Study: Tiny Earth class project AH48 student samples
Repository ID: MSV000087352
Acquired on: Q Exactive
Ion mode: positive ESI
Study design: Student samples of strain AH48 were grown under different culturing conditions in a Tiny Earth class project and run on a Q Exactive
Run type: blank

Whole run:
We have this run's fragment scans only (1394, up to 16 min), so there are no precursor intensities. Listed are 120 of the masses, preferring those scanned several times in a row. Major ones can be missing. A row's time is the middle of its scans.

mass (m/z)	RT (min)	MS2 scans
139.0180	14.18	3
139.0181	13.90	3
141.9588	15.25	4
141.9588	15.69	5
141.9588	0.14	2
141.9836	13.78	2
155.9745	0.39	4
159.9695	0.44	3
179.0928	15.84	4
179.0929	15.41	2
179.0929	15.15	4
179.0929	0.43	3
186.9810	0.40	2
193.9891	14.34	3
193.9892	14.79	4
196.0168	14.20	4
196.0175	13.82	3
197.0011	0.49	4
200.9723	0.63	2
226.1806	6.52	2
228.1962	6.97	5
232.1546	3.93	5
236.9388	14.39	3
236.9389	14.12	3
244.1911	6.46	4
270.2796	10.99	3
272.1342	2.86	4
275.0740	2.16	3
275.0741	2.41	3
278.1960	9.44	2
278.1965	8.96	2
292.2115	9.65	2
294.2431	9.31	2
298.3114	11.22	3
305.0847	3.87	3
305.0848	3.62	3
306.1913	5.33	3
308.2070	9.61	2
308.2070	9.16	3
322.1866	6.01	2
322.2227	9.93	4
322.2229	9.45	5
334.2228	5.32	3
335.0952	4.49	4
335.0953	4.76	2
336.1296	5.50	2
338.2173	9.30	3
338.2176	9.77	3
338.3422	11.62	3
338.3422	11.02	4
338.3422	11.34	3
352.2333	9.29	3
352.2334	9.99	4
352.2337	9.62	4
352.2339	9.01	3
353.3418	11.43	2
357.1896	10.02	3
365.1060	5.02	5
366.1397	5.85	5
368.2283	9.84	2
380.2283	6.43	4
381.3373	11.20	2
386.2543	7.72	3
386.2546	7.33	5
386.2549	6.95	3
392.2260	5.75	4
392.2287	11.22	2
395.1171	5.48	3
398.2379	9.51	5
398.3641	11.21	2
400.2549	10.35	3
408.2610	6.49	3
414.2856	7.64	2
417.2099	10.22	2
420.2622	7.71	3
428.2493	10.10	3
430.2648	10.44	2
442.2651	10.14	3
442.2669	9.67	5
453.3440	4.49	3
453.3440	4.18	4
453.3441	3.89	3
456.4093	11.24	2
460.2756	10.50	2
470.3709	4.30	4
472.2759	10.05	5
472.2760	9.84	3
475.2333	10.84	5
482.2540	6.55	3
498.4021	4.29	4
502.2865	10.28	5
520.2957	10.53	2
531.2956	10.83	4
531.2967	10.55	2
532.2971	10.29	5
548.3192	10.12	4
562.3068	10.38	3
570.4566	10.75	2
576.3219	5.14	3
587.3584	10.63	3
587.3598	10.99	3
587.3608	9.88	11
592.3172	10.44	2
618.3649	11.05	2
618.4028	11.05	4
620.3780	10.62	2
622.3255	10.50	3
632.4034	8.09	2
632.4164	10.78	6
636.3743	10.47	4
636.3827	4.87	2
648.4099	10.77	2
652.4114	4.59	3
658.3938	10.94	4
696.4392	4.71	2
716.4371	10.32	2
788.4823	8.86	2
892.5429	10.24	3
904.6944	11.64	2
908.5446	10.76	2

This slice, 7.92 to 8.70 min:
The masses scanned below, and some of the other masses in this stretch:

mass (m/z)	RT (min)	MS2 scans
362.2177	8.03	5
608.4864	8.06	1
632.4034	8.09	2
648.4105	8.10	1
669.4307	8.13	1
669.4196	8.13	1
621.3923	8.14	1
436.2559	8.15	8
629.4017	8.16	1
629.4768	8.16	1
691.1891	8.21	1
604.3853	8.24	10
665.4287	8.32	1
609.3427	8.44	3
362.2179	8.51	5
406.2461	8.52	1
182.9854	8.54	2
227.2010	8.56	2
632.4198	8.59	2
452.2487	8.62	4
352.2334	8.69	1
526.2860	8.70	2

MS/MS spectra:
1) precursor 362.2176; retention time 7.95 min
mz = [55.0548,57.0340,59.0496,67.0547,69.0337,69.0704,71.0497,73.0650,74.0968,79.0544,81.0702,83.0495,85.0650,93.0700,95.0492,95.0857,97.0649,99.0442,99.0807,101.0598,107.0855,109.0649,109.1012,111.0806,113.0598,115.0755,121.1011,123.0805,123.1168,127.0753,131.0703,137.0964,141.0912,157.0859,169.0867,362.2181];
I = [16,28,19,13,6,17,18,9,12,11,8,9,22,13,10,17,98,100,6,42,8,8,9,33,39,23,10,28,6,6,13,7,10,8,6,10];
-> Ion C17H32NO7+, likely [M+NH4]+ of C17H28O7; structure open.
Annotated peaks: 362.2181 C17H32NO7+ (precursor) | 169.0867 C9H13O3+ (C8H19NO4 lost) | 157.0859 C8H13O3+ | 141.0912 C8H13O2+ | 137.0964 C9H13O+ | 131.0703 C6H11O3+ | 127.0753 C7H11O2+ | 123.1168 C9H15+ | 123.0805 C8H11O+ | 121.1011 C9H13+ | 115.0755 C6H11O2+ | 113.0598 C6H9O2+ | 111.0806 C7H11O+ | 109.1012 C8H13+ | 109.0649 C7H9O+ | 107.0855 C8H11+ | 101.0598 C5H9O2+ | 99.0807 C6H11O+ | 99.0442 C5H7O2+ | 97.0649 C6H9O+ | 95.0857 C7H11+ | 95.0492 C6H7O+ | 93.0700 C7H9+ | 85.0650 C5H9O+ | 83.0495 C5H7O+ | 81.0702 C6H9+ | 79.0544 C6H7+ | 73.0650 C4H9O+ | 71.0497 C4H7O+ | 69.0704 C5H9+ | 69.0337 C4H5O+ | 67.0547 C5H7+ | 59.0496 C3H7O+ | 57.0340 C3H5O+ | 55.0548 C4H7+

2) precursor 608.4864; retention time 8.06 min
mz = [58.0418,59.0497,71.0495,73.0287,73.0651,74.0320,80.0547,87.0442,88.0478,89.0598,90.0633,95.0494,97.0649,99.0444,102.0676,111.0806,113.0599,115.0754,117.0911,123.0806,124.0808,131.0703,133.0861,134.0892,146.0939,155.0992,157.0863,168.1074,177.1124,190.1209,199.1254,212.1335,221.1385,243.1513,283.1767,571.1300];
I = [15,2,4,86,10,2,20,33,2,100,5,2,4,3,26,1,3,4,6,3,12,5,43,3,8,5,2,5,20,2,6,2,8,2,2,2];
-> By mass alone: 89.0598 C4H9O2+, 87.0442 C4H7O2+, 73.0287 C3H5O2+.

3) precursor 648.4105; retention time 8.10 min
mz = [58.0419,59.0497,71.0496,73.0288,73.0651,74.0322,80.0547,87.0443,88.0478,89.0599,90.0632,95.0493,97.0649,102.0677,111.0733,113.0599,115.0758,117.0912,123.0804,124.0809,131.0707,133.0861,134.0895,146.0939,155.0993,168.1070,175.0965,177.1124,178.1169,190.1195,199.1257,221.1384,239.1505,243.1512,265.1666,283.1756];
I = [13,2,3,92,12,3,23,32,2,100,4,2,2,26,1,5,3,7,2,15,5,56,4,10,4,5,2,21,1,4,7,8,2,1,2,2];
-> By mass alone: 89.0599 C4H9O2+, 87.0443 C4H7O2+, 73.0288 C3H5O2+.

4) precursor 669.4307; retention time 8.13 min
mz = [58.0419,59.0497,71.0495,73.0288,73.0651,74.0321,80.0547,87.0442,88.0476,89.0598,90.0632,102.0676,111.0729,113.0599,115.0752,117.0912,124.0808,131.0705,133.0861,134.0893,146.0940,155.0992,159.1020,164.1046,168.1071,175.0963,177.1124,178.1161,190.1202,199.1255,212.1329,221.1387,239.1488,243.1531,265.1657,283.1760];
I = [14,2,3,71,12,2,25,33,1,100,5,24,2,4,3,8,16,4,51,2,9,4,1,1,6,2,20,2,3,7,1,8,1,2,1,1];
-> By mass alone: 89.0598 C4H9O2+, 87.0442 C4H7O2+, 73.0288 C3H5O2+.

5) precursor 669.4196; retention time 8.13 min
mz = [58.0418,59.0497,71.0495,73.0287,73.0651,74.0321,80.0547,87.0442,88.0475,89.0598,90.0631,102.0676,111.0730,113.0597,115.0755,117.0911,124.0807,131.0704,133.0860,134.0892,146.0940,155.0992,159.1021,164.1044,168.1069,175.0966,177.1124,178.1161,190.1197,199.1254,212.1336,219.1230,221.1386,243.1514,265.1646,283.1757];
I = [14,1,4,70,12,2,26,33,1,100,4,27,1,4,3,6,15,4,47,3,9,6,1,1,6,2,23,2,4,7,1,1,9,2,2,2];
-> By mass alone: 89.0598 C4H9O2+, 87.0442 C4H7O2+, 73.0287 C3H5O2+.

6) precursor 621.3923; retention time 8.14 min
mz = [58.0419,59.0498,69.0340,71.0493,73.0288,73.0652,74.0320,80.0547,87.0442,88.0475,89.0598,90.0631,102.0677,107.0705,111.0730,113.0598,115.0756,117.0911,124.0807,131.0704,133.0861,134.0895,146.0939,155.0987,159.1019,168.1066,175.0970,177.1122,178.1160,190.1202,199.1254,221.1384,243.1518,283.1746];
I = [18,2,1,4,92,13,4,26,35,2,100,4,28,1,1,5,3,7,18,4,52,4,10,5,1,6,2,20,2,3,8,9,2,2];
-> By mass alone: 89.0598 C4H9O2+, 87.0442 C4H7O2+, 73.0288 C3H5O2+.

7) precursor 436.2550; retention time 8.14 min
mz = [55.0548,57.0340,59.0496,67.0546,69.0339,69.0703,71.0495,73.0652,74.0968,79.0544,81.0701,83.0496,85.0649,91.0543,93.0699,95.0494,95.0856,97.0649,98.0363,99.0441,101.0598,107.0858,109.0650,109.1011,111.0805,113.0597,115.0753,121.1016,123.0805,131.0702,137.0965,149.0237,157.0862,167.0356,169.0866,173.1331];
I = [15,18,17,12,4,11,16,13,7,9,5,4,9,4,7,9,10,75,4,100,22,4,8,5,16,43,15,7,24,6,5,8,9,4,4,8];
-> Ion C20H38NO9+, likely [M+NH4]+ of C20H34O9; structure open.
Annotated peaks: 173.1331 C13H17+ | 169.0866 C9H13O3+ | 157.0862 C8H13O3+ | 149.0237 C8H5O3+ | 137.0965 C9H13O+ | 131.0702 C6H11O3+ | 123.0805 C8H11O+ | 121.1016 C9H13+ | 115.0753 C6H11O2+ | 113.0597 C6H9O2+ | 111.0805 C7H11O+ | 109.1011 C8H13+ | 109.0650 C7H9O+ | 107.0858 C8H11+ | 101.0598 C5H9O2+ | 99.0441 C5H7O2+ | 97.0649 C6H9O+ | 95.0856 C7H11+ | 95.0494 C6H7O+ | 93.0699 C7H9+ | 91.0543 C7H7+ | 85.0649 C5H9O+ | 83.0496 C5H7O+ | 81.0701 C6H9+ | 79.0544 C6H7+ | 73.0652 C4H9O+ | 71.0495 C4H7O+ | 69.0703 C5H9+ | 69.0339 C4H5O+ | 67.0546 C5H7+ | 59.0496 C3H7O+ | 57.0340 C3H5O+ | 55.0548 C4H7+

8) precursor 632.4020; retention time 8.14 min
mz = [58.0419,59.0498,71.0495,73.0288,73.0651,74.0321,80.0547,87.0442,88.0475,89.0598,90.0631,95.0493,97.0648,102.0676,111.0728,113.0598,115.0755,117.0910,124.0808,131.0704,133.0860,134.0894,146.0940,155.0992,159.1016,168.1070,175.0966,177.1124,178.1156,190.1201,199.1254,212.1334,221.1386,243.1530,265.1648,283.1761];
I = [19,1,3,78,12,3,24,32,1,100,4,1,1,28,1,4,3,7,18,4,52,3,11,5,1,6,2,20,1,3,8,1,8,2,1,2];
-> By mass alone: 89.0598 C4H9O2+, 87.0442 C4H7O2+, 73.0288 C3H5O2+.

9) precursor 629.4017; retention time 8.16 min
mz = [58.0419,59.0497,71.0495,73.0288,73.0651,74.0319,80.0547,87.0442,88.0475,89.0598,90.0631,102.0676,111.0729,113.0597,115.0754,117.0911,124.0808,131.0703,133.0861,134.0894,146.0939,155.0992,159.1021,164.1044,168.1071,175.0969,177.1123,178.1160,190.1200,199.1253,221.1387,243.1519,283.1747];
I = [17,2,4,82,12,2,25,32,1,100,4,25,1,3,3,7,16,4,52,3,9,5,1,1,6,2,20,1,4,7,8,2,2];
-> By mass alone: 89.0598 C4H9O2+, 87.0442 C4H7O2+, 73.0288 C3H5O2+.

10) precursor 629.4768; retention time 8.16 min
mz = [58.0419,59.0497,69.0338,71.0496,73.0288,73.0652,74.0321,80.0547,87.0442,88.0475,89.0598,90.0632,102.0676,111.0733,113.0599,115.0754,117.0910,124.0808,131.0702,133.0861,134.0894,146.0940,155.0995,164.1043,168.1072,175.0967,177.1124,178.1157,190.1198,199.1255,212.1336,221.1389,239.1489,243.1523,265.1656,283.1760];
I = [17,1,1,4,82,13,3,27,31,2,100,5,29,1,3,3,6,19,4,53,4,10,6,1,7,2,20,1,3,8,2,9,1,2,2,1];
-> By mass alone: 89.0598 C4H9O2+, 87.0442 C4H7O2+, 73.0288 C3H5O2+.

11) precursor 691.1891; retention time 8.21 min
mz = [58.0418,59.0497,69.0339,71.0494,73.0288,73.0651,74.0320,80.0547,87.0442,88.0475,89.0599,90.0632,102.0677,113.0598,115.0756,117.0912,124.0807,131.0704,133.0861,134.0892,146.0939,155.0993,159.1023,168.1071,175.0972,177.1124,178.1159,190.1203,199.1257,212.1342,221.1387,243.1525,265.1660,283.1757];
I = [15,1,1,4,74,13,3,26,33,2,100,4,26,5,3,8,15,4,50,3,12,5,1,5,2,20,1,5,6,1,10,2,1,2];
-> By mass alone: 89.0599 C4H9O2+, 87.0442 C4H7O2+, 73.0288 C3H5O2+.

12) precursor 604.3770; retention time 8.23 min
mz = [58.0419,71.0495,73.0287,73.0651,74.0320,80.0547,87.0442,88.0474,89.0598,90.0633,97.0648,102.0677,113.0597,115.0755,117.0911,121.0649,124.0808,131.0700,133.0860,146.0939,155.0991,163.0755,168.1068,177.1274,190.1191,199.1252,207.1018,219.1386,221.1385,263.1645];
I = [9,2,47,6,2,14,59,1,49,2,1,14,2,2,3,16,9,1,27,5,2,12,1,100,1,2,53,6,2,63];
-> By mass alone: 89.0598 C4H9O2+, 87.0442 C4H7O2+, 73.0287 C3H5O2+.

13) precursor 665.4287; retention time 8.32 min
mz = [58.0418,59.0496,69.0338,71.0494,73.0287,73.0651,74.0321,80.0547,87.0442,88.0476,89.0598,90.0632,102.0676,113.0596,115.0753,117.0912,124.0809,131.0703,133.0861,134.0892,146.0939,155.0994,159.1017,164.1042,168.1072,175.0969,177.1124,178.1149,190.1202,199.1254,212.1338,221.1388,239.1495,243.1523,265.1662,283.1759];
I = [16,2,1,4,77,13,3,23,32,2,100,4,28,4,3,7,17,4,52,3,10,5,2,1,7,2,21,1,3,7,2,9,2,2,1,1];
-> By mass alone: 89.0598 C4H9O2+, 87.0442 C4H7O2+, 73.0287 C3H5O2+.

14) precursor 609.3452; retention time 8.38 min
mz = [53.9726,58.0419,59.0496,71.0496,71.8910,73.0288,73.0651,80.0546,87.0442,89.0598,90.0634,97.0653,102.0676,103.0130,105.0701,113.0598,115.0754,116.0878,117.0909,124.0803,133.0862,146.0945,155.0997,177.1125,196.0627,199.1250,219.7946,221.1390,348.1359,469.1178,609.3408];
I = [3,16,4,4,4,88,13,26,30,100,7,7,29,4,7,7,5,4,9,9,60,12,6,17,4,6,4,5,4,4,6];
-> Likely Cc1cc(CCC(=O)OCCOCCOCCOC(=O)CCc2cc(C)c(O)c(C(C)(C)C)c2)cc(C(C)(C)C)c1O (C34H50O8, [M+Na]+). Another ion of the same compound would help confirm this.
Annotated peaks: 609.3408 C34H50NaO8+ (precursor) | 117.0909 C6H13O2+ | 115.0754 C6H11O2+ | 113.0598 C6H9O2+ | 105.0701 C8H9+ | 97.0653 C6H9O+ | 87.0442 C4H7O2+ | 73.0651 C4H9O+ | 73.0288 C3H5O2+ | 59.0496 C3H7O+

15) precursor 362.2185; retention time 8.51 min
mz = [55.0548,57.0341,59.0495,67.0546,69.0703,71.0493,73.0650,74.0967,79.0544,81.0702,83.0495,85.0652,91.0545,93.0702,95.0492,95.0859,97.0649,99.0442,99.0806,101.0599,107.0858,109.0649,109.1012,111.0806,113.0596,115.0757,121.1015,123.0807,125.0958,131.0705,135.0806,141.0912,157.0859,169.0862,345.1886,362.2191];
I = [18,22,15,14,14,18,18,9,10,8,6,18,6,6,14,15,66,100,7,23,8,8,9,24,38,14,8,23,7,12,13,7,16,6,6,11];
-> Ion C17H32NO7+, likely [M+NH4]+ of C17H28O7; structure open.
Annotated peaks: 362.2191 C17H32NO7+ (precursor) | 345.1886 C17H29O7+ (NH3 lost) | 169.0862 C9H13O3+ (C8H19NO4 lost) | 157.0859 C8H13O3+ | 141.0912 C8H13O2+ | 135.0806 C9H11O+ | 131.0705 C6H11O3+ | 125.0958 C8H13O+ | 123.0807 C8H11O+ | 121.1015 C9H13+ | 115.0757 C6H11O2+ | 113.0596 C6H9O2+ | 111.0806 C7H11O+ | 109.1012 C8H13+ | 109.0649 C7H9O+ | 107.0858 C8H11+ | 101.0599 C5H9O2+ | 99.0806 C6H11O+ | 99.0442 C5H7O2+ | 97.0649 C6H9O+ | 95.0859 C7H11+ | 95.0492 C6H7O+ | 93.0702 C7H9+ | 91.0545 C7H7+ | 85.0652 C5H9O+ | 83.0495 C5H7O+ | 81.0702 C6H9+ | 79.0544 C6H7+ | 73.0650 C4H9O+ | 71.0493 C4H7O+ | 69.0703 C5H9+ | 67.0546 C5H7+ | 59.0495 C3H7O+ | 57.0341 C3H5O+ | 55.0548 C4H7+

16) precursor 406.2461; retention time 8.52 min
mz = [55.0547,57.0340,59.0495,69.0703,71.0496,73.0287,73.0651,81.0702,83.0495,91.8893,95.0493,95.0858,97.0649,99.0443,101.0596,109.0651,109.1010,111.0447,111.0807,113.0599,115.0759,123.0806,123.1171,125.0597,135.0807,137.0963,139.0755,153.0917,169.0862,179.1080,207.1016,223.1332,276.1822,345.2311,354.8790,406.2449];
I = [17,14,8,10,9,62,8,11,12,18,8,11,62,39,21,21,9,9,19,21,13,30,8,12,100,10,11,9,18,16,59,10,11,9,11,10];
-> Ranked ion formulas (unconfirmed): C19H36NO8+, score 0.17. By mass alone: 123.1171 C9H15+, 95.0858 C7H11+, 81.0702 C6H9+, 73.0287 C3H5O2+, 69.0703 C5H9+, 59.0495 C3H7O+, 57.0340 C3H5O+, 55.0547 C4H7+.

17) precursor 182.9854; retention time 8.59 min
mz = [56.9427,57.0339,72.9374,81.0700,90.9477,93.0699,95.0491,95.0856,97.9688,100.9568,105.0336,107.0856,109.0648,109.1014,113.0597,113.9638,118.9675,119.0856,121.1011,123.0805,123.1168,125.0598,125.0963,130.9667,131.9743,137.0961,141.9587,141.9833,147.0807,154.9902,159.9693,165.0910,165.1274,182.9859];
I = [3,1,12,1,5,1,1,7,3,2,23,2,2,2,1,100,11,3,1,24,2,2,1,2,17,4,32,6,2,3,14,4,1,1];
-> Likely inorganic or metal-containing ion.

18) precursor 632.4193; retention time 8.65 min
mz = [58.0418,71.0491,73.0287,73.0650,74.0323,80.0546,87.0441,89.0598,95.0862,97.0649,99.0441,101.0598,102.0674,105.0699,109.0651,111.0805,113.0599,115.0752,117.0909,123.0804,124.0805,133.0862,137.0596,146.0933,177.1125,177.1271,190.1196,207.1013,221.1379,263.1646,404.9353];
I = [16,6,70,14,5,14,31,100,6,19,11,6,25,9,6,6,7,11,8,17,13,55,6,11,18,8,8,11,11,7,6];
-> Ranked ion formulas (unconfirmed): C36H58NO8+, score 0.11. By mass alone: 105.0699 C8H9+, 95.0862 C7H11+, 89.0598 C4H9O2+, 87.0441 C4H7O2+, 73.0287 C3H5O2+.

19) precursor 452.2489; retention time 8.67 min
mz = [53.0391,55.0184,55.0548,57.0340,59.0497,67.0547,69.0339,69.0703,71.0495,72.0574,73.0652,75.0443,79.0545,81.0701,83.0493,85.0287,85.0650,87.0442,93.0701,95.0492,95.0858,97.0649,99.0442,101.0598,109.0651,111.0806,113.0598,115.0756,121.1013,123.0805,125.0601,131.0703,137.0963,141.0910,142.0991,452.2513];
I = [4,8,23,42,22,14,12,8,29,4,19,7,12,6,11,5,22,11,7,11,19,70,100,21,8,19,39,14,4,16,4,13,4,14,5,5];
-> Ranked ion formulas (unconfirmed): C20H38NO10+, score 0.35. By mass alone: 95.0858 C7H11+, 93.0701 C7H9+, 87.0442 C4H7O2+, 81.0701 C6H9+, 79.0545 C6H7+, 75.0443 C3H7O2+, 69.0703 C5H9+, 67.0547 C5H7+, 59.0497 C3H7O+, 57.0340 C3H5O+, 55.0548 C4H7+, 55.0184 C3H3O+.

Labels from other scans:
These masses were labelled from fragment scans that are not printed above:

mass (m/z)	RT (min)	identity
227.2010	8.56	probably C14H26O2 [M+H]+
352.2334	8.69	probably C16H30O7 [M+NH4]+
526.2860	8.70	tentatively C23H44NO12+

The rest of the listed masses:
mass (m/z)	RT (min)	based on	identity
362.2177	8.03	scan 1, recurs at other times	probably C17H28O7 [M+NH4]+ (perhaps background, or a peak's tail)
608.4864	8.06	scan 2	unassigned
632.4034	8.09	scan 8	unassigned
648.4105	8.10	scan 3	unassigned
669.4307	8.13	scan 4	unassigned
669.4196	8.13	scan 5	unassigned
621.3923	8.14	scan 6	unassigned
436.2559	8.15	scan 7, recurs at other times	probably C20H34O9 [M+NH4]+ (perhaps background, or a peak's tail)
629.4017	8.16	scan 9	unassigned
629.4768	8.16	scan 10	unassigned
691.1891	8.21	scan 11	unassigned
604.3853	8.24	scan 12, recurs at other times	unassigned (perhaps background, or a peak's tail)
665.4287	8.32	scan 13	unassigned
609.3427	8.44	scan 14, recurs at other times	likely Cc1cc(CCC(=O)OCCOCCOCCOC(=O)CCc2cc(C)c(O)c(C(C)(C)C)c2)cc(C(C)(C)C)c1O, C34H50O8 [M+Na]+, usually a lab contaminant (perhaps background, or a peak's tail)
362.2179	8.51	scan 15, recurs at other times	probably C17H28O7 [M+NH4]+ (perhaps background, or a peak's tail)
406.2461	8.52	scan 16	unassigned
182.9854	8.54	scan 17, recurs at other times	probably an inorganic or metal-containing ion (perhaps background, or a peak's tail)
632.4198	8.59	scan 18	unassigned
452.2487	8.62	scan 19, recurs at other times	unassigned (perhaps background, or a peak's tail)